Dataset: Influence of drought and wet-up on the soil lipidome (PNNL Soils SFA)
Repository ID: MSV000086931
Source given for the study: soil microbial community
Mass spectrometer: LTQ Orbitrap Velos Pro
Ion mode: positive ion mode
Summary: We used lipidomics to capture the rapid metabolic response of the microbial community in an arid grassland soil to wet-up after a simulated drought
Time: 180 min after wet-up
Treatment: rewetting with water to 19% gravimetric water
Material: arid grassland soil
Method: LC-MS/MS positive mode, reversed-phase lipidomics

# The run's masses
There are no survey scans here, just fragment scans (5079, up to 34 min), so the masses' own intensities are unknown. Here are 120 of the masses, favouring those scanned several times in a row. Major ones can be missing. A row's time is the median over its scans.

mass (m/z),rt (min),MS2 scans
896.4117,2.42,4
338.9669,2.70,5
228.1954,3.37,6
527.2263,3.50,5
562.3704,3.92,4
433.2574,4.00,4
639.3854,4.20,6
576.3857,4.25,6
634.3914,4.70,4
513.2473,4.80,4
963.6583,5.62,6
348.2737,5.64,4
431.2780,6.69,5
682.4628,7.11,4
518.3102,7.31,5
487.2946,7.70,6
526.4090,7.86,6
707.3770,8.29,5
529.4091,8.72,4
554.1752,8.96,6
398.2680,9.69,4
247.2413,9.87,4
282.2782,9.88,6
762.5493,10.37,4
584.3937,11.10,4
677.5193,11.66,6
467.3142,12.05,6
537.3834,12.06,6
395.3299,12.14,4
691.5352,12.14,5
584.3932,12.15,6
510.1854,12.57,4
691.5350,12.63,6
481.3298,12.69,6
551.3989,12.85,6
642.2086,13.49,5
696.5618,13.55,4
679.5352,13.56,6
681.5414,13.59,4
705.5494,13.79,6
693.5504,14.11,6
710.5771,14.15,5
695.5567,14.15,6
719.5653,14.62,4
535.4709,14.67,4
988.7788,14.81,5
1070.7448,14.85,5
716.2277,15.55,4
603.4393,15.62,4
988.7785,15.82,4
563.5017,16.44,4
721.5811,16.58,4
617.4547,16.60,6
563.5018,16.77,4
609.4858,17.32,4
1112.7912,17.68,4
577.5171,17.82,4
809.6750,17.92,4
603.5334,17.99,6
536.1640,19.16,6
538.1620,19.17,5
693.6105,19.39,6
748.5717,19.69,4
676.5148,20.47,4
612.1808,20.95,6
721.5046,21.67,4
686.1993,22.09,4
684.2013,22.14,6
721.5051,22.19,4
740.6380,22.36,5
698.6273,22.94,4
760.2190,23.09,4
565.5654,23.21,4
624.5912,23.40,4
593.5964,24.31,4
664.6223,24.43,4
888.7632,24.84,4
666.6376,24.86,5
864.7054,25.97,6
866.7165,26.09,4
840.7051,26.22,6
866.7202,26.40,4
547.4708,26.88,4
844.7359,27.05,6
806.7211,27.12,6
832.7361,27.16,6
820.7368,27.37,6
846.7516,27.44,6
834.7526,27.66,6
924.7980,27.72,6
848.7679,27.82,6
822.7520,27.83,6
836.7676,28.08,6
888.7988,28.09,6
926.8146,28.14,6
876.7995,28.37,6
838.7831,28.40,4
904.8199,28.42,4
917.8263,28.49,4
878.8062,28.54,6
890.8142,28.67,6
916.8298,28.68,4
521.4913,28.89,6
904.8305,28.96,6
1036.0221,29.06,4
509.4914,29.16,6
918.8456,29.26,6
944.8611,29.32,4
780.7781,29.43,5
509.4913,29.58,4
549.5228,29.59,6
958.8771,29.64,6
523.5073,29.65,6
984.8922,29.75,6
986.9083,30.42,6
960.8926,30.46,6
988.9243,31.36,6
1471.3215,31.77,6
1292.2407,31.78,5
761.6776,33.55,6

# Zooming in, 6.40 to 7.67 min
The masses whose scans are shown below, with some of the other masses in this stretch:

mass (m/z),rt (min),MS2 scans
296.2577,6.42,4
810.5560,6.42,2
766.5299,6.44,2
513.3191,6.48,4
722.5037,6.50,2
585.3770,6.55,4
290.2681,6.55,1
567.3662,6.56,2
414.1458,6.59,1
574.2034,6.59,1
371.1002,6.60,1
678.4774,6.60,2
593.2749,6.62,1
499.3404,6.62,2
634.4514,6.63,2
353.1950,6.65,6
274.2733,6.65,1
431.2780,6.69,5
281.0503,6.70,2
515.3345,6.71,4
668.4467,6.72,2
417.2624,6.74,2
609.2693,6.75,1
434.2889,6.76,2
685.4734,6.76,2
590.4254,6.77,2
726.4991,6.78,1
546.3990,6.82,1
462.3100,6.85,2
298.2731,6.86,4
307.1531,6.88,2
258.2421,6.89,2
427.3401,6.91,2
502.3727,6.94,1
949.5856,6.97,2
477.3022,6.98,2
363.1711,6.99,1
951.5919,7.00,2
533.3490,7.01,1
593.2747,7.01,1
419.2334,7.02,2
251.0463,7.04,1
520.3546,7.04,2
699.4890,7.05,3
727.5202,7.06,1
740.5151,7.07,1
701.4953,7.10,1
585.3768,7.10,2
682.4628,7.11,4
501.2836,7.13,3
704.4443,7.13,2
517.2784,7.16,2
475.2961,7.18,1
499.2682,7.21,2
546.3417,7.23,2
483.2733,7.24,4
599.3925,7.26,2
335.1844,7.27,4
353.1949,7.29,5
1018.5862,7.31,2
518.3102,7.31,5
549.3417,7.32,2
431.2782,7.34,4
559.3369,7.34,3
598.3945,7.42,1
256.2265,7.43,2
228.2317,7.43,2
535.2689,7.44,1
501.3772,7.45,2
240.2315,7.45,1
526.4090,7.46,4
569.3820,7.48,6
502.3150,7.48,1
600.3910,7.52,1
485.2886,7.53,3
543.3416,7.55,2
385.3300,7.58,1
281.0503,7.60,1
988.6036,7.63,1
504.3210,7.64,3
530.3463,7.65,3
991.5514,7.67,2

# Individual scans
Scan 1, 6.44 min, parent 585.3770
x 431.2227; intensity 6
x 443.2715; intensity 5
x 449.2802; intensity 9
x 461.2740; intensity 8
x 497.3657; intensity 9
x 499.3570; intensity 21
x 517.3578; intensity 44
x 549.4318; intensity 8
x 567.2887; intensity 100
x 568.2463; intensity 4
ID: Composition C35H53O7+; not identified further. This scan alone may not settle the call. Some main peaks are unassigned, so the spectrum may be mixed.

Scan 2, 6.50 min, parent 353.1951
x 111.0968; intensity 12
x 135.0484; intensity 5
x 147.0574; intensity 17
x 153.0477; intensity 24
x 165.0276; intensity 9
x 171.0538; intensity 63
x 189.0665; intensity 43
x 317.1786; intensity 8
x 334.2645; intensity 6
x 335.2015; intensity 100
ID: Composition C19H29O6+; not identified further. This scan alone may not settle the call. Some main peaks are unassigned, so the spectrum may be mixed.

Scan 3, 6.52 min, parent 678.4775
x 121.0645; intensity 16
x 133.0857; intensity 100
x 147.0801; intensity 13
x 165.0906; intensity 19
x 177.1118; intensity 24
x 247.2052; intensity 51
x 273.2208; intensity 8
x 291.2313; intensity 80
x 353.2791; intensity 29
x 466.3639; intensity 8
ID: [M+NH4]+ of C35H64O11; a weak lead is CCCCCCCCCc1ccc(OCCOCCOCCOCCOCCOCCOCCOCCOCCOCCO)cc1 or something close to it. Confidence 0.53.
Candidates for C35H64O11 [M+NH4]+, with the chance of each:
- CCCCCCCCCc1ccc(OCCOCCOCCOCCOCCOCCOCCOCCOCCOCCO)cc1, p=34%
- CC(C)CC(C)CC(C)c1ccc(OCCOCCOCCOCCOCCOCCOCCOCCOCCOCCO)cc1, p=6%
- CCC(C)CCC(CC)c1ccc(OCCOCCOCCOCCOCCOCCOCCOCCOCCOCCO)cc1, p=6%
- CCCCCCC(C)(C)c1ccc(OCCOCCOCCOCCOCCOCCOCCOCCOCCOCCO)cc1, p=4%
- CC(C)CCCCCCc1ccc(OCCOCCOCCOCCOCCOCCOCCOCCOCCOCCO)cc1, p=3%
- none of these, p=47%
Peak assignments:
- m/z 121.0645 C8H9O+
- m/z 133.0857 C6H13O3+
- m/z 147.0801 C10H11O+
- m/z 165.0906 C10H13O2+
- m/z 177.1118 C8H17O4+
- m/z 247.2052 C17H27O+
- m/z 273.2208 C19H29O+
- m/z 291.2313 C19H31O2+

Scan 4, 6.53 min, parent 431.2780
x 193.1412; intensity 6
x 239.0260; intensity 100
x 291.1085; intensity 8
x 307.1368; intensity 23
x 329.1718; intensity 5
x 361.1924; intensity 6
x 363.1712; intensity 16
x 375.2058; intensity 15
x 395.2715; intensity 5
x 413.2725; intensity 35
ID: Tentative composition C26H39O5+. This scan alone may not settle the call. Some main peaks are unassigned, so the spectrum may be mixed.

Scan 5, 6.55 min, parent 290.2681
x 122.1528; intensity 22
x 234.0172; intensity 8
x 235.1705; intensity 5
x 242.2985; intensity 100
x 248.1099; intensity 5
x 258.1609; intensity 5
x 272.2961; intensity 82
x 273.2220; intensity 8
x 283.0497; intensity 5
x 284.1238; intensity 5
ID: Tentative composition C16H36NO3+. Some main peaks are unassigned, so the spectrum may be mixed.

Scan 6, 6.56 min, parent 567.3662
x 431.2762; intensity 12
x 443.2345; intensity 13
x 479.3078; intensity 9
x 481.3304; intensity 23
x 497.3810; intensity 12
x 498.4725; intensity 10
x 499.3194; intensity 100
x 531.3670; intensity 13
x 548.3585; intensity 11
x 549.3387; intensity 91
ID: Composition C35H51O6+; not identified further. This scan alone may not settle the call.

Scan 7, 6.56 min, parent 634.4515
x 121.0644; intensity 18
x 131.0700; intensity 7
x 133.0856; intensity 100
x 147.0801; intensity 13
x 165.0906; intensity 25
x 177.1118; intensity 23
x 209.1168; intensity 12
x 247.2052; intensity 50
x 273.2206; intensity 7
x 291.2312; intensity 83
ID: [M+NH4]+ of C33H60O10; best candidate, uncertain: Nonoxynol-9, CCCCCCCCCc1ccc(OCCOCCOCCOCCOCCOCCOCCOCCOCCO)cc1. Confidence 0.52. Class: Phenol ethers.
Candidates for C33H60O10 [M+NH4]+, with the chance of each:
- Nonoxynol-9, CCCCCCCCCc1ccc(OCCOCCOCCOCCOCCOCCOCCOCCOCCO)cc1, p=52%
- CCC(C)CCC(CC)c1ccc(OCCOCCOCCOCCOCCOCCOCCOCCOCCO)cc1, p=7%
- CCC(C)CC(C)(CC)c1ccc(OCCOCCOCCOCCOCCOCCOCCOCCOCCO)cc1, p=6%
- CCCCCCC(C)(C)c1ccc(OCCOCCOCCOCCOCCOCCOCCOCCOCCO)cc1, p=5%
- none of these, p=30%
Peak assignments:
- m/z 121.0644 C8H9O+
- m/z 131.0700 C6H11O3+
- m/z 133.0856 C6H13O3+
- m/z 147.0801 C10H11O+
- m/z 165.0906 C10H13O2+
- m/z 177.1118 C8H17O4+
- m/z 209.1168 C12H17O3+
- m/z 247.2052 C17H27O+
- m/z 273.2206 C19H29O+
- m/z 291.2312 C19H31O2+

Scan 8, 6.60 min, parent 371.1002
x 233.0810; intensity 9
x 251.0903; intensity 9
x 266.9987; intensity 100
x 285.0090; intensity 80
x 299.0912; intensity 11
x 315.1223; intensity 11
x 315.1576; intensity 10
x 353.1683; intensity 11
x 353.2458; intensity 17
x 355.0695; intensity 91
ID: Likely siloxane background ion. Confidence 0.95.

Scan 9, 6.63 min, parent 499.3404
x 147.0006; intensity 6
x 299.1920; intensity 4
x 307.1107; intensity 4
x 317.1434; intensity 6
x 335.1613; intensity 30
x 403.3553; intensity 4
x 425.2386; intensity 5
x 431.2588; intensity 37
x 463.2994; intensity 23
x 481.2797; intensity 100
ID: Tentative composition C31H47O5+. This scan alone may not settle the call. Some main peaks are unassigned, so the spectrum may be mixed.

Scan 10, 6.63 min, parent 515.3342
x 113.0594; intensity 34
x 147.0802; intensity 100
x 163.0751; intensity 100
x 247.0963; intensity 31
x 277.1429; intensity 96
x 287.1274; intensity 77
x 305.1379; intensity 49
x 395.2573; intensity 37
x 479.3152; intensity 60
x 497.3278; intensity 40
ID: C31H47O6+; most likely C31H46O6 as [M+H]+. No structure assigned. Confidence 0.85.
Peak assignments:
- m/z 113.0594 C6H9O2+
- m/z 147.0802 C10H11O+
- m/z 163.0751 C10H11O2+
- m/z 247.0963 C14H15O4+
- m/z 277.1429 C16H21O4+
- m/z 287.1274 C17H19O4+
- m/z 305.1379 C17H21O5+
- m/z 395.2573 C26H35O3+
- m/z 479.3152 C31H43O4+ (2 H2O lost)

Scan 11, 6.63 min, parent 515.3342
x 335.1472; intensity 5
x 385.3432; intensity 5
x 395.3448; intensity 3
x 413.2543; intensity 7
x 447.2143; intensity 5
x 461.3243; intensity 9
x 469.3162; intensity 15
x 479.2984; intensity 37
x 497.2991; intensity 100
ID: Composition C31H47O6+; not identified further. This scan alone may not settle the call. Some main peaks are unassigned, so the spectrum may be mixed.

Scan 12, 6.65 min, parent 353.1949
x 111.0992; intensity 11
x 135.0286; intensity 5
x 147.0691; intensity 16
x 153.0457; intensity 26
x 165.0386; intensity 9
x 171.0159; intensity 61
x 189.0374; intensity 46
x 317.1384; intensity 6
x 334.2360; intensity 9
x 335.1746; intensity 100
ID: Composition C19H29O6+; not identified further. This scan alone may not settle the call. Some main peaks are unassigned, so the spectrum may be mixed.

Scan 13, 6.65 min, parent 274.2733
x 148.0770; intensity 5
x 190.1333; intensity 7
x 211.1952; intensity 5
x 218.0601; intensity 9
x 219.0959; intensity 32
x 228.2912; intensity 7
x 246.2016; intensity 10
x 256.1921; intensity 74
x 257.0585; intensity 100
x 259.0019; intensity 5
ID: Tentative composition C16H36NO2+. Some main peaks are unassigned, so the spectrum may be mixed.

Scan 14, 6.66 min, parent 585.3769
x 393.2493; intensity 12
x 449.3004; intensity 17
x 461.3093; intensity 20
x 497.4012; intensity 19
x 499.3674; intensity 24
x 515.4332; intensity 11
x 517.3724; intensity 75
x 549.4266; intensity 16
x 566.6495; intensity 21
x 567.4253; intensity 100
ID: Composition C35H53O7+; not identified further. This scan alone may not settle the call. Some main peaks are unassigned, so the spectrum may be mixed.

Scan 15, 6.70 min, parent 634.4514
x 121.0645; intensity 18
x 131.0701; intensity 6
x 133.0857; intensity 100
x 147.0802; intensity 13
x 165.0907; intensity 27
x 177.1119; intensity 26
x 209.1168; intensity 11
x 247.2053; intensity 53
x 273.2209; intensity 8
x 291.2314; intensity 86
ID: [M+NH4]+ of C33H60O10; best candidate, uncertain: Nonoxynol-9, CCCCCCCCCc1ccc(OCCOCCOCCOCCOCCOCCOCCOCCOCCO)cc1. Confidence 0.52.
Candidates for C33H60O10 [M+NH4]+, with the chance of each:
- Nonoxynol-9, CCCCCCCCCc1ccc(OCCOCCOCCOCCOCCOCCOCCOCCOCCO)cc1, p=52%
- CCC(C)CCC(CC)c1ccc(OCCOCCOCCOCCOCCOCCOCCOCCOCCO)cc1, p=7%
- CCC(C)CC(C)(CC)c1ccc(OCCOCCOCCOCCOCCOCCOCCOCCOCCO)cc1, p=6%
- CCCCCCC(C)(C)c1ccc(OCCOCCOCCOCCOCCOCCOCCOCCOCCO)cc1, p=5%
- none of these, p=30%
Peak assignments:
- m/z 121.0645 C8H9O+
- m/z 131.0701 C6H11O3+
- m/z 133.0857 C6H13O3+
- m/z 147.0802 C10H11O+
- m/z 165.0907 C10H13O2+
- m/z 177.1119 C8H17O4+
- m/z 209.1168 C12H17O3+
- m/z 247.2053 C17H27O+
- m/z 273.2209 C19H29O+
- m/z 291.2314 C19H31O2+

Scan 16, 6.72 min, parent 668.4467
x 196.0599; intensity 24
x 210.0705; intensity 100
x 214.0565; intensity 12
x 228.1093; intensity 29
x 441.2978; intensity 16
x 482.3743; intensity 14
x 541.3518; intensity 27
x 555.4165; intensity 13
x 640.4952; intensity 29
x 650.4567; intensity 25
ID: Composition C35H62N3O9+; not identified further. This scan alone may not settle the call.

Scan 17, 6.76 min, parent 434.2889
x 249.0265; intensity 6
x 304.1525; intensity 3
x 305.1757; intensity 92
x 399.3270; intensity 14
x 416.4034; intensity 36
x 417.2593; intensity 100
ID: Tentative composition C25H40NO5+. This scan alone may not settle the call.

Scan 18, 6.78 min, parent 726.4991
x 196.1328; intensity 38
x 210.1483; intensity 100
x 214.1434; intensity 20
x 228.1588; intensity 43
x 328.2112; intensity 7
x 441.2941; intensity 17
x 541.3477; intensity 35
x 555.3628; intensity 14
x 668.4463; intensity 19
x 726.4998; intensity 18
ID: Tentative composition C37H68N5O9+. Another ion of the same compound would help confirm this. Confidence 0.89.
Peak assignments:
- m/z 196.1328 C11H18NO2+
- m/z 210.1483 C12H20NO2+
- m/z 214.1434 C11H20NO3+
- m/z 228.1588 C12H22NO3+
- m/z 441.2941 C23H41N2O6+
- m/z 541.3477 C28H49N2O8+
- m/z 555.3628 C29H51N2O8+
- m/z 668.4463 C35H62N3O9+ (C2H6N2 lost)
- m/z 726.4998 C37H68N5O9+ (precursor)

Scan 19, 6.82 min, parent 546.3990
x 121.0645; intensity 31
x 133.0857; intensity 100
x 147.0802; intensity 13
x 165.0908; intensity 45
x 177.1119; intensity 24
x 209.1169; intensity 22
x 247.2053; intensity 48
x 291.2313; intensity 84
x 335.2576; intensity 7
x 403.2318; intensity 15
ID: [M+NH4]+ of C29H52O8; a weak lead is CCCCCCCCCc1ccc(OCCOCCOCCOCCOCCOCCOCCO)cc1 or something close to it. Confidence 0.51.
Candidates for C29H52O8 [M+NH4]+, with the chance of each:
- CCCCCCCCCc1ccc(OCCOCCOCCOCCOCCOCCOCCO)cc1, p=21%
- CCCCCCC(C)(C)c1ccc(OCCOCCOCCOCCOCCOCCOCCO)cc1, p=17%
- none of these, p=62%
Peak assignments:
- m/z 121.0645 C8H9O+
- m/z 147.0802 C10H11O+
- m/z 165.0908 C10H13O2+
- m/z 209.1169 C12H17O3+
- m/z 247.2053 C17H27O+
- m/z 291.2313 C19H31O2+
- m/z 403.2318 C20H35O8+

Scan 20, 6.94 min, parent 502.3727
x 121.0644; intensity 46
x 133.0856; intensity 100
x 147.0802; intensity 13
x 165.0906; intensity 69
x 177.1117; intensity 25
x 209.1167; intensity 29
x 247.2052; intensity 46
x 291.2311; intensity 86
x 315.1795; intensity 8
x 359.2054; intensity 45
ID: [M+NH4]+ of C27H48O7; a weak lead is CCCCCCCCCc1ccc(OCCOCCOCCOCCOCCOCCO)cc1 or something close to it. Confidence 0.52.
Candidates for C27H48O7 [M+NH4]+, with the chance of each:
- CCCCCCCCCc1ccc(OCCOCCOCCOCCOCCOCCO)cc1, p=37%
- CCCCCCC(C)(C)c1ccc(OCCOCCOCCOCCOCCOCCO)cc1, p=29%
- CCC(C)CCC(CC)c1ccc(OCCOCCOCCOCCOCCOCCO)cc1, p=4%
- none of these, p=30%
Peak assignments:
- m/z 121.0644 C8H9O+
- m/z 147.0802 C10H11O+
- m/z 165.0906 C10H13O2+
- m/z 209.1167 C12H17O3+
- m/z 247.2052 C17H27O+
- m/z 315.1795 C16H27O6+
- m/z 359.2054 C18H31O7+

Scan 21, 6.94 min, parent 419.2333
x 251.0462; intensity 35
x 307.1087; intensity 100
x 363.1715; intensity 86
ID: [M+H]+ of C24H35O4P; a weak lead is CC(C)(C)c1ccc(OP(=O)(O)Oc2ccccc2C(C)(C)C)c(C(C)(C)C)c1 or something close to it. Confidence 0.50.
Candidates for C24H35O4P [M+H]+, with the chance of each:
- CC(C)(C)c1ccc(OP(=O)(O)Oc2ccccc2C(C)(C)C)c(C(C)(C)C)c1, p=22%
- CC(C)(C)c1ccc(OP(=O)(O)Oc2ccc(C(C)(C)C)cc2C(C)(C)C)cc1 (in silico), p=5%
- none of these, p=73%
Peak assignments:
- m/z 251.0462 C12H12O4P+
- m/z 307.1087 C16H20O4P+
- m/z 363.1715 C20H28O4P+ (C4H8 lost)

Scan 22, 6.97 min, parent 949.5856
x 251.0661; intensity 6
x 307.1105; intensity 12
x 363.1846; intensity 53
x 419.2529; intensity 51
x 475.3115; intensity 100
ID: Tentative composition C56H87O8P2+. This scan alone may not settle the call. Confidence 0.74.
Candidates for C28H43O4P [2M+H]+, with the chance of each:
- bis(2,4-ditert-butylphenyl) hydrogen phosphate, CC(C)(C)c1ccc(OP(=O)(O)Oc2ccc(C(C)(C)C)cc2C(C)(C)C)c(C(C)(C)C)c1, p=29%
- bis(2,6-ditert-butylphenyl) hydrogen phosphate, CC(C)(C)c1cccc(C(C)(C)C)c1OP(=O)(O)Oc1c(C(C)(C)C)cccc1C(C)(C)C, p=3%
- none of these, p=68%
Peak assignments:
- m/z 307.1105 C23H15O+
- m/z 363.1846 C17H33O4P2+

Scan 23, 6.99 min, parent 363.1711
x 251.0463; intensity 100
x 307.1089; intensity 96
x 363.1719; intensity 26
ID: Tentative composition C20H28O4P+. Confidence 0.60.
Candidates for C20H27O4P [M+H]+, with the chance of each:
- bis(4-tert-butylphenyl) hydrogen phosphate, CC(C)(C)c1ccc(OP(=O)(O)Oc2ccc(C(C)(C)C)cc2)cc1, p=17%
- dibutyl (4-phenylphenyl) phosphate, CCCCOP(=O)(OCCCC)Oc1ccc(-c2ccccc2)cc1, p=6%
- bis(2-tert-butylphenyl) hydrogen phosphate, CC(C)(C)c1ccccc1OP(=O)(O)Oc1ccccc1C(C)(C)C, p=3%
- none of these, p=74%
Peak assignments:
- m/z 251.0463 C12H12O4P+
- m/z 307.1089 C16H20O4P+ (C4H8 lost)
- m/z 363.1719 C20H28O4P+ (precursor)

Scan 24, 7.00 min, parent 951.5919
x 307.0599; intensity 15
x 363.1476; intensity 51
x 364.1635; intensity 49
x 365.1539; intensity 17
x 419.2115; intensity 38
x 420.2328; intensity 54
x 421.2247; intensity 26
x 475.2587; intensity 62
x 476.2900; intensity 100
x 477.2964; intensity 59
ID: Tentative composition C56H87O8P2+. What was isolated is the M+2 isotope of that ion. Confidence 0.51.

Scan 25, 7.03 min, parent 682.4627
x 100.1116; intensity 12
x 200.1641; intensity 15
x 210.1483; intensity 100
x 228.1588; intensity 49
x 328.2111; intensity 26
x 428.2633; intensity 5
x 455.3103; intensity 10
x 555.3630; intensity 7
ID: Putatively Enniatin A (C36H63N3O9, [M+H]+): CCC(C)C1C(=O)OC(C(C)C)C(=O)N(C)C(C(C)CC)C(=O)OC(C(C)C)C(=O)N(C)C(C(C)CC)C(=O)OC(C(C)C)C(=O)N1C Isomers are not excluded.
Peak assignments:
- m/z 100.1116 C6H14N+
- m/z 200.1641 C11H22NO2+
- m/z 210.1483 C12H20NO2+
- m/z 228.1588 C12H22NO3+
- m/z 328.2111 C17H30NO5+
- m/z 428.2633 C22H38NO7+
- m/z 455.3103 C24H43N2O6+
- m/z 555.3630 C29H51N2O8+

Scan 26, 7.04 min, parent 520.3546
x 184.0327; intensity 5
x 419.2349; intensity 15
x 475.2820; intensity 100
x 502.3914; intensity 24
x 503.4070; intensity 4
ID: Tentative composition C30H51NO4P+. This scan alone may not settle the call.

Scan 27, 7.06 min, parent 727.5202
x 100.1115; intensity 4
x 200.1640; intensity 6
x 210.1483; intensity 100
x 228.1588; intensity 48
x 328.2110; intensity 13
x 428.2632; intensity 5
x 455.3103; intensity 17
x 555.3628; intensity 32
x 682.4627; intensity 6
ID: Tentative composition C38H71N4O9+. Confidence 0.59.
Peak assignments:
- m/z 100.1115 C6H14N+
- m/z 200.1640 C11H22NO2+
- m/z 210.1483 C12H20NO2+
- m/z 228.1588 C12H22NO3+
- m/z 328.2110 C17H30NO5+
- m/z 428.2632 C22H38NO7+
- m/z 455.3103 C24H43N2O6+
- m/z 555.3628 C29H51N2O8+
- m/z 682.4627 C36H64N3O9+ (C2H7N lost)

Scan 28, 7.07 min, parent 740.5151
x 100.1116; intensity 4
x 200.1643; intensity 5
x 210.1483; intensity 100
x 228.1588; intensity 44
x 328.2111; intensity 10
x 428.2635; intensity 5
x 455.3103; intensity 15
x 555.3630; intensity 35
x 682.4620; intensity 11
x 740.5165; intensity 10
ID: Tentative composition C38H70N5O9+. Another ion of the same compound would help confirm this. Confidence 0.76.
Peak assignments:
- m/z 200.1643 C11H22NO2+
- m/z 210.1483 C12H20NO2+
- m/z 228.1588 C12H22NO3+
- m/z 428.2635 C22H38NO7+
- m/z 455.3103 C24H43N2O6+
- m/z 555.3630 C29H51N2O8+
- m/z 682.4620 C36H64N3O9+ (C2H6N2 lost)
- m/z 740.5165 C38H70N5O9+ (precursor)

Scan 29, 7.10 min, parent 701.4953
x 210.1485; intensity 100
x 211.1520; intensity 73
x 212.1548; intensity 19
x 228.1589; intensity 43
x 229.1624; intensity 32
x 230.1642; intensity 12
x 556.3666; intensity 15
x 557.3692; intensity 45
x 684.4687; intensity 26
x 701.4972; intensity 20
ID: [M+NH4]+ of C36H63N3O9; probably Enniatin A, CCC(C)C1C(=O)OC(C(C)C)C(=O)N(C)C(C(C)CC)C(=O)OC(C(C)C)C(=O)N(C)C(C(C)CC)C(=O)OC(C(C)C)C(=O)N1C or a near isomer. What was isolated is the M+2 isotope of that ion. Confidence 0.79.

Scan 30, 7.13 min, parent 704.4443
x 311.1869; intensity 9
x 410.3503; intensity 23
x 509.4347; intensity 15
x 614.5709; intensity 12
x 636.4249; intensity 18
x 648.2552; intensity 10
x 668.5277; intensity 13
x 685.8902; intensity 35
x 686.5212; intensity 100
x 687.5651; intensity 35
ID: Comes out with scan 25, and together they fit one molecule, C36H63N3O9, as [M+H]+ there and [M+Na]+ here. That would make the ion C36H63N3NaO9+.

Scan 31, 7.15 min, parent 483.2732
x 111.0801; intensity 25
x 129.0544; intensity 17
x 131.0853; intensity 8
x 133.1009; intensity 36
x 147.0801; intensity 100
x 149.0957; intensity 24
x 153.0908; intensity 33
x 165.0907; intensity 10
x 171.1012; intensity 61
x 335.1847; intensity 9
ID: Tentative composition C29H39O6+. Confidence 0.56.
Candidates for C29H38O6 [M+H]+, with the chance of each:
- C=CCC1OC(c2ccc(CCC)cc2)OC2C(C(O)CO)OC(c3ccc(CCC)cc3)OC12, p=11%
- none of these, p=89%
Peak assignments:
- m/z 111.0801 C7H11O+
- m/z 129.0544 C6H9O3+
- m/z 131.0853 C10H11+
- m/z 133.1009 C10H13+
- m/z 147.0801 C10H11O+
- m/z 149.0957 C10H13O+
- m/z 153.0908 C9H13O2+
- m/z 165.0907 C10H13O2+
- m/z 171.1012 C9H15O3+
- m/z 335.1847 C19H27O5+

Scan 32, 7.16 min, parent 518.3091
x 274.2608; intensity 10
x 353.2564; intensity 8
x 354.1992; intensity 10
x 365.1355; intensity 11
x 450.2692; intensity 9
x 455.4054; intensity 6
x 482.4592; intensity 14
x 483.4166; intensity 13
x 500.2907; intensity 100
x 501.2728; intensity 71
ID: Tentative composition C29H44NO7+. Another ion of the same compound would help confirm this. Some main peaks are unassigned, so the spectrum may be mixed.

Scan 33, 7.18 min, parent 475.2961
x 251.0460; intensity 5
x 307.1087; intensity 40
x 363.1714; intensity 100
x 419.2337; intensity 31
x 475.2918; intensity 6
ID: [M+H]+ of C28H43O4P; best candidate, uncertain: bis(2,4-ditert-butylphenyl) hydrogen phosphate, CC(C)(C)c1ccc(OP(=O)(O)Oc2ccc(C(C)(C)C)cc2C(C)(C)C)c(C(C)(C)C)c1. Confidence 0.59.
Candidates for C28H43O4P [M+H]+, with the chance of each:
- bis(2,4-ditert-butylphenyl) hydrogen phosphate, CC(C)(C)c1ccc(OP(=O)(O)Oc2ccc(C(C)(C)C)cc2C(C)(C)C)c(C(C)(C)C)c1, p=59%
- none of these, p=41%
Peak assignments:
- m/z 251.0460 C12H12O4P+
- m/z 307.1087 C16H20O4P+
- m/z 363.1714 C20H28O4P+
- m/z 419.2337 C24H36O4P+ (C4H8 lost)
- m/z 475.2918 C28H44O4P+ (precursor)

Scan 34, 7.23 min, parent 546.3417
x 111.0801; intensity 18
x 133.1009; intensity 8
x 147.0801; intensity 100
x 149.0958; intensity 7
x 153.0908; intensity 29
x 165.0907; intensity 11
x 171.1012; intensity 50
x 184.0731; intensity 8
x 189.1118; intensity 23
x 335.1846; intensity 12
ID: Tentative composition C31H48NO7+. Confidence 0.57.
Peak assignments:
- m/z 111.0801 C7H11O+
- m/z 133.1009 C10H13+
- m/z 147.0801 C10H11O+
- m/z 149.0958 C10H13O+
- m/z 153.0908 C9H13O2+
- m/z 165.0907 C10H13O2+
- m/z 171.1012 C9H15O3+
- m/z 189.1118 C9H17O4+
- m/z 335.1846 C19H27O5+

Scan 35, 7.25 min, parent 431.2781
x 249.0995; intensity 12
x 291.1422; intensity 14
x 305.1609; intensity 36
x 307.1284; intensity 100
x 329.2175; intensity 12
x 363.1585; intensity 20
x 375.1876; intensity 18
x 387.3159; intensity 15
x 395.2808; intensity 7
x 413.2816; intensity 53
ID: Composition C26H39O5+; not identified further. This scan alone may not settle the call. Some main peaks are unassigned, so the spectrum may be mixed.

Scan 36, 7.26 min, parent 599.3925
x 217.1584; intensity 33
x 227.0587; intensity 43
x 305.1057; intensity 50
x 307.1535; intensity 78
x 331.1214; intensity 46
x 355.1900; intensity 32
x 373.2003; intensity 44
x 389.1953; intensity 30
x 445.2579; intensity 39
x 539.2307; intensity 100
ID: Tentative composition C36H55O7+. Confidence 0.74.
Peak assignments:
- m/z 217.1584 C15H21O+
- m/z 307.1535 C17H23O5+
- m/z 355.1900 C22H27O4+
- m/z 373.2003 C22H29O5+
- m/z 389.1953 C22H29O6+
- m/z 445.2579 C26H37O6+

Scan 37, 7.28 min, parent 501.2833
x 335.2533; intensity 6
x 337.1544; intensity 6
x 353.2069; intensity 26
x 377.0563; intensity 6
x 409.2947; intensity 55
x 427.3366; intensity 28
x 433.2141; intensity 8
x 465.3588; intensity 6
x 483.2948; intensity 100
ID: Tentative composition C29H41O7+. This scan alone may not settle the call. Some main peaks are unassigned, so the spectrum may be mixed.

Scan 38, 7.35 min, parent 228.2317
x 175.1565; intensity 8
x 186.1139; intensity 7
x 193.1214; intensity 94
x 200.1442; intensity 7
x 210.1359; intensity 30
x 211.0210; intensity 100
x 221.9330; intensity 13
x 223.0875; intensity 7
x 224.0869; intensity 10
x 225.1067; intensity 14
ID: Tentative composition C14H30NO+. This scan alone may not settle the call. Some main peaks are unassigned, so the spectrum may be mixed.

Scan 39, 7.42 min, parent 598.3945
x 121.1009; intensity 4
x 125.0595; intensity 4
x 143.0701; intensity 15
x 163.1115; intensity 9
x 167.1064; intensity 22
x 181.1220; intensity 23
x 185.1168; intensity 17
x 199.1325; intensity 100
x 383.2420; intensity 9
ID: Likely ADC toxin 1, CCC1CC2CCC(O2)C(C)C(=O)OC(CC)CC2CCC(O2)C(C)C(=O)OC(C)CC2CCC(O2)C(C)C(=O)O1 (C32H52O9, [M+NH4]+). Confidence 0.78.
Candidates for C32H52O9 [M+NH4]+, with the chance of each:
- ADC toxin 1, CCC1CC2CCC(O2)C(C)C(=O)OC(CC)CC2CCC(O2)C(C)C(=O)OC(C)CC2CCC(O2)C(C)C(=O)O1, p=78%
- none of these, p=22%
Peak assignments:
- m/z 125.0595 C7H9O2+
- m/z 143.0701 C7H11O3+
- m/z 163.1115 C11H15O+
- m/z 167.1064 C10H15O2+
- m/z 181.1220 C11H17O2+
- m/z 185.1168 C10H17O3+
- m/z 199.1325 C11H19O3+
- m/z 383.2420 C21H35O6+

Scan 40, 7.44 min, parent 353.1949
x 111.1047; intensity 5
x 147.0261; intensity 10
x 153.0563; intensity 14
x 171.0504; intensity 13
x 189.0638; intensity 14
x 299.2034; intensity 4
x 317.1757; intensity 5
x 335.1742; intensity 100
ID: Composition C19H29O6+; not identified further. This scan alone may not settle the call. Some main peaks are unassigned, so the spectrum may be mixed.

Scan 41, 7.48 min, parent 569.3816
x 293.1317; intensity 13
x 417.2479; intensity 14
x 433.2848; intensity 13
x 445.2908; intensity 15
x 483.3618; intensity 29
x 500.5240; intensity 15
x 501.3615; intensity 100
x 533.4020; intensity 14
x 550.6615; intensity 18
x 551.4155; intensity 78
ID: Composition C35H53O6+; not identified further. This scan alone may not settle the call.

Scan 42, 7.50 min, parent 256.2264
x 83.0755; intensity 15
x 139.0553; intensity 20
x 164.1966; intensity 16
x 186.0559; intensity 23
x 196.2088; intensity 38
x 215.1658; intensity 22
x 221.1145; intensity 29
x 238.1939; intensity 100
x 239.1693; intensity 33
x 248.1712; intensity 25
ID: Tentative composition C15H30NO2+. Some main peaks are unassigned, so the spectrum may be mixed.

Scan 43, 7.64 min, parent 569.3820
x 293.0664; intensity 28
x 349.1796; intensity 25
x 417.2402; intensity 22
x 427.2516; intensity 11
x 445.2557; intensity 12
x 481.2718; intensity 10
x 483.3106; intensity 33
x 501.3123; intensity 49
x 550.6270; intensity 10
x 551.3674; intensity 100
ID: Tentative composition C35H53O6+.

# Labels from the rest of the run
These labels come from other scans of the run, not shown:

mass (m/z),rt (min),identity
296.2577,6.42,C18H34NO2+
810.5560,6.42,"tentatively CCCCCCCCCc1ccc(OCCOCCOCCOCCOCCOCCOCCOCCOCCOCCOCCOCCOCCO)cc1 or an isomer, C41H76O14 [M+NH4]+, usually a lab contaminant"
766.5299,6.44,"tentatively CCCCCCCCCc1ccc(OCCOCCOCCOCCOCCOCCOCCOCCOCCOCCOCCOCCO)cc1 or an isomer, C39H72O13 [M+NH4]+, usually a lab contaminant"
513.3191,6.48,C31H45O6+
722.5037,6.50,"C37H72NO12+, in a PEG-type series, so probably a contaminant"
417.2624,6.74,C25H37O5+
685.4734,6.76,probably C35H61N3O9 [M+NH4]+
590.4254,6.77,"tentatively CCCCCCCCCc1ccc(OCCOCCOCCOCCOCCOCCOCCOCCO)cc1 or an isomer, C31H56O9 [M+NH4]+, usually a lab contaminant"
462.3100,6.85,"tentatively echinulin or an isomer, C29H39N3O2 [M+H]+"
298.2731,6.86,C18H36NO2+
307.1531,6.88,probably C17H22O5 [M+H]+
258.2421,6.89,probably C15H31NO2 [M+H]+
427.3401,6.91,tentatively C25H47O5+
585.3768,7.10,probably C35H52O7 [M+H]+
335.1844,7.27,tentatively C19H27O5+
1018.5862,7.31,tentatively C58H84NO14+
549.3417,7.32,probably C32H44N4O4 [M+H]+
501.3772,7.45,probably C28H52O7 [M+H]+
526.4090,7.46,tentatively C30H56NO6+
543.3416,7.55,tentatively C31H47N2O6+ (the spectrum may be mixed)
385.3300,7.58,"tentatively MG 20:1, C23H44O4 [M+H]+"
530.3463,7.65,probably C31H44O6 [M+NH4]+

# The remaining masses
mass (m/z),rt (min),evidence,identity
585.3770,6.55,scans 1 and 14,probably C35H53O7+ (the spectrum may be mixed)
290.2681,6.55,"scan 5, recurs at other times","tentatively C16H36NO3+ (the spectrum may be mixed) (perhaps background, or a peak's tail)"
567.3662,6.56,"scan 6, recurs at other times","probably C35H51O6+ (perhaps background, or a peak's tail)"
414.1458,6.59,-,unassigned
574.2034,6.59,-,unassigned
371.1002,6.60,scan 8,probably a siloxane background ion
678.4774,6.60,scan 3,"tentatively CCCCCCCCCc1ccc(OCCOCCOCCOCCOCCOCCOCCOCCOCCOCCO)cc1 or an isomer, C35H64O11 [M+NH4]+, usually a lab contaminant"
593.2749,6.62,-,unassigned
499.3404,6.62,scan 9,tentatively C31H47O5+ (the spectrum may be mixed)
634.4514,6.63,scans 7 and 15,"tentatively Nonoxynol-9, C33H60O10 [M+NH4]+, usually a lab contaminant"
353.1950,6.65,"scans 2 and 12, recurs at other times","probably C19H29O6+ (the spectrum may be mixed) (perhaps background, or a peak's tail)"
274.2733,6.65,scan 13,tentatively C16H36NO2+ (the spectrum may be mixed)
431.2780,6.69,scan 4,tentatively C26H39O5+ (the spectrum may be mixed)
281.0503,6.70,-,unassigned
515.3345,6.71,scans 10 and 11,probably C31H46O6 [M+H]+
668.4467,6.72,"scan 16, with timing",probably [M+H]+ of the molecule that gives 685.4734 (C35H61N3O9)
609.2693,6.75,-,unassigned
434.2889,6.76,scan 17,tentatively C25H40NO5+
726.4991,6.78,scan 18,tentatively C37H68N5O9+
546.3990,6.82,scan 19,"tentatively CCCCCCCCCc1ccc(OCCOCCOCCOCCOCCOCCOCCO)cc1 or an isomer, C29H52O8 [M+NH4]+, usually a lab contaminant"
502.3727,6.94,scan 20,"tentatively CCCCCCCCCc1ccc(OCCOCCOCCOCCOCCOCCO)cc1 or an isomer, C27H48O7 [M+NH4]+, usually a lab contaminant"
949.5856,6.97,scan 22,tentatively C56H87O8P2+
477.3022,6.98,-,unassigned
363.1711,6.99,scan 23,tentatively C20H28O4P+
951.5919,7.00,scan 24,perhaps an isotope peak of C56H87O8P2+
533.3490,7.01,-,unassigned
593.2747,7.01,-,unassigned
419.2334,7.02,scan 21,"tentatively CC(C)(C)c1ccc(OP(=O)(O)Oc2ccccc2C(C)(C)C)c(C(C)(C)C)c1 or an isomer, C24H35O4P [M+H]+, usually a lab contaminant"
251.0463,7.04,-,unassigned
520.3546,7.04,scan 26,tentatively C30H51NO4P+
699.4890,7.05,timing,probably [M+NH4]+ of the molecule that gives 682.4628 (putatively Enniatin A or an isomer)
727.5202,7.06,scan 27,tentatively C38H71N4O9+
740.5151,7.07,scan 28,tentatively C38H70N5O9+
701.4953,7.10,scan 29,perhaps an isotope peak of C36H67N4O9+
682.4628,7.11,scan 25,"putatively Enniatin A or an isomer, C36H63N3O9 [M+H]+"
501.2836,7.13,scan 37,tentatively C29H41O7+ (the spectrum may be mixed)
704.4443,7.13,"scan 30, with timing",probably [M+Na]+ of the molecule that gives 682.4628 (putatively Enniatin A or an isomer)
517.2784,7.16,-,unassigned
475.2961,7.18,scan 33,"tentatively bis(2,4-ditert-butylphenyl) hydrogen phosphate, C28H43O4P [M+H]+, usually a lab contaminant"
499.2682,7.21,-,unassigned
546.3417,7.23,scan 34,tentatively C31H48NO7+
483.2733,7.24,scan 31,tentatively C29H39O6+
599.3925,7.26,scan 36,tentatively C36H55O7+
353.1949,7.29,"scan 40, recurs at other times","probably C19H29O6+ (the spectrum may be mixed) (perhaps background, or a peak's tail)"
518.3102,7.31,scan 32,tentatively C29H44NO7+ (the spectrum may be mixed)
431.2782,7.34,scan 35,probably C26H39O5+ (the spectrum may be mixed)
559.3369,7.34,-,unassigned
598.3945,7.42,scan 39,"likely ADC toxin 1, C32H52O9 [M+NH4]+"
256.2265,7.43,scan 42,tentatively C15H30NO2+ (the spectrum may be mixed)
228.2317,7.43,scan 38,tentatively C14H30NO+ (the spectrum may be mixed)
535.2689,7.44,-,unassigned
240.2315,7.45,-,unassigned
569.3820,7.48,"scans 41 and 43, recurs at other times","probably C35H53O6+ (perhaps background, or a peak's tail)"
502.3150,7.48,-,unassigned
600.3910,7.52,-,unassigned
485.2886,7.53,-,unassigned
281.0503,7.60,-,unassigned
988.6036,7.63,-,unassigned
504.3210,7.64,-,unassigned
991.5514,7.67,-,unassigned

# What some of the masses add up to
- At 6.76 min, 2 masses probably come from one molecule, C35H61N3O9: 685.4734 [M+NH4]+ and 668.4467 [M+H]+.
- At 7.11 min, 3 masses probably come from one molecule, putatively Enniatin A or an isomer (C36H63N3O9): 682.4628 [M+H]+, 704.4443 [M+Na]+ and 699.4890 [M+NH4]+.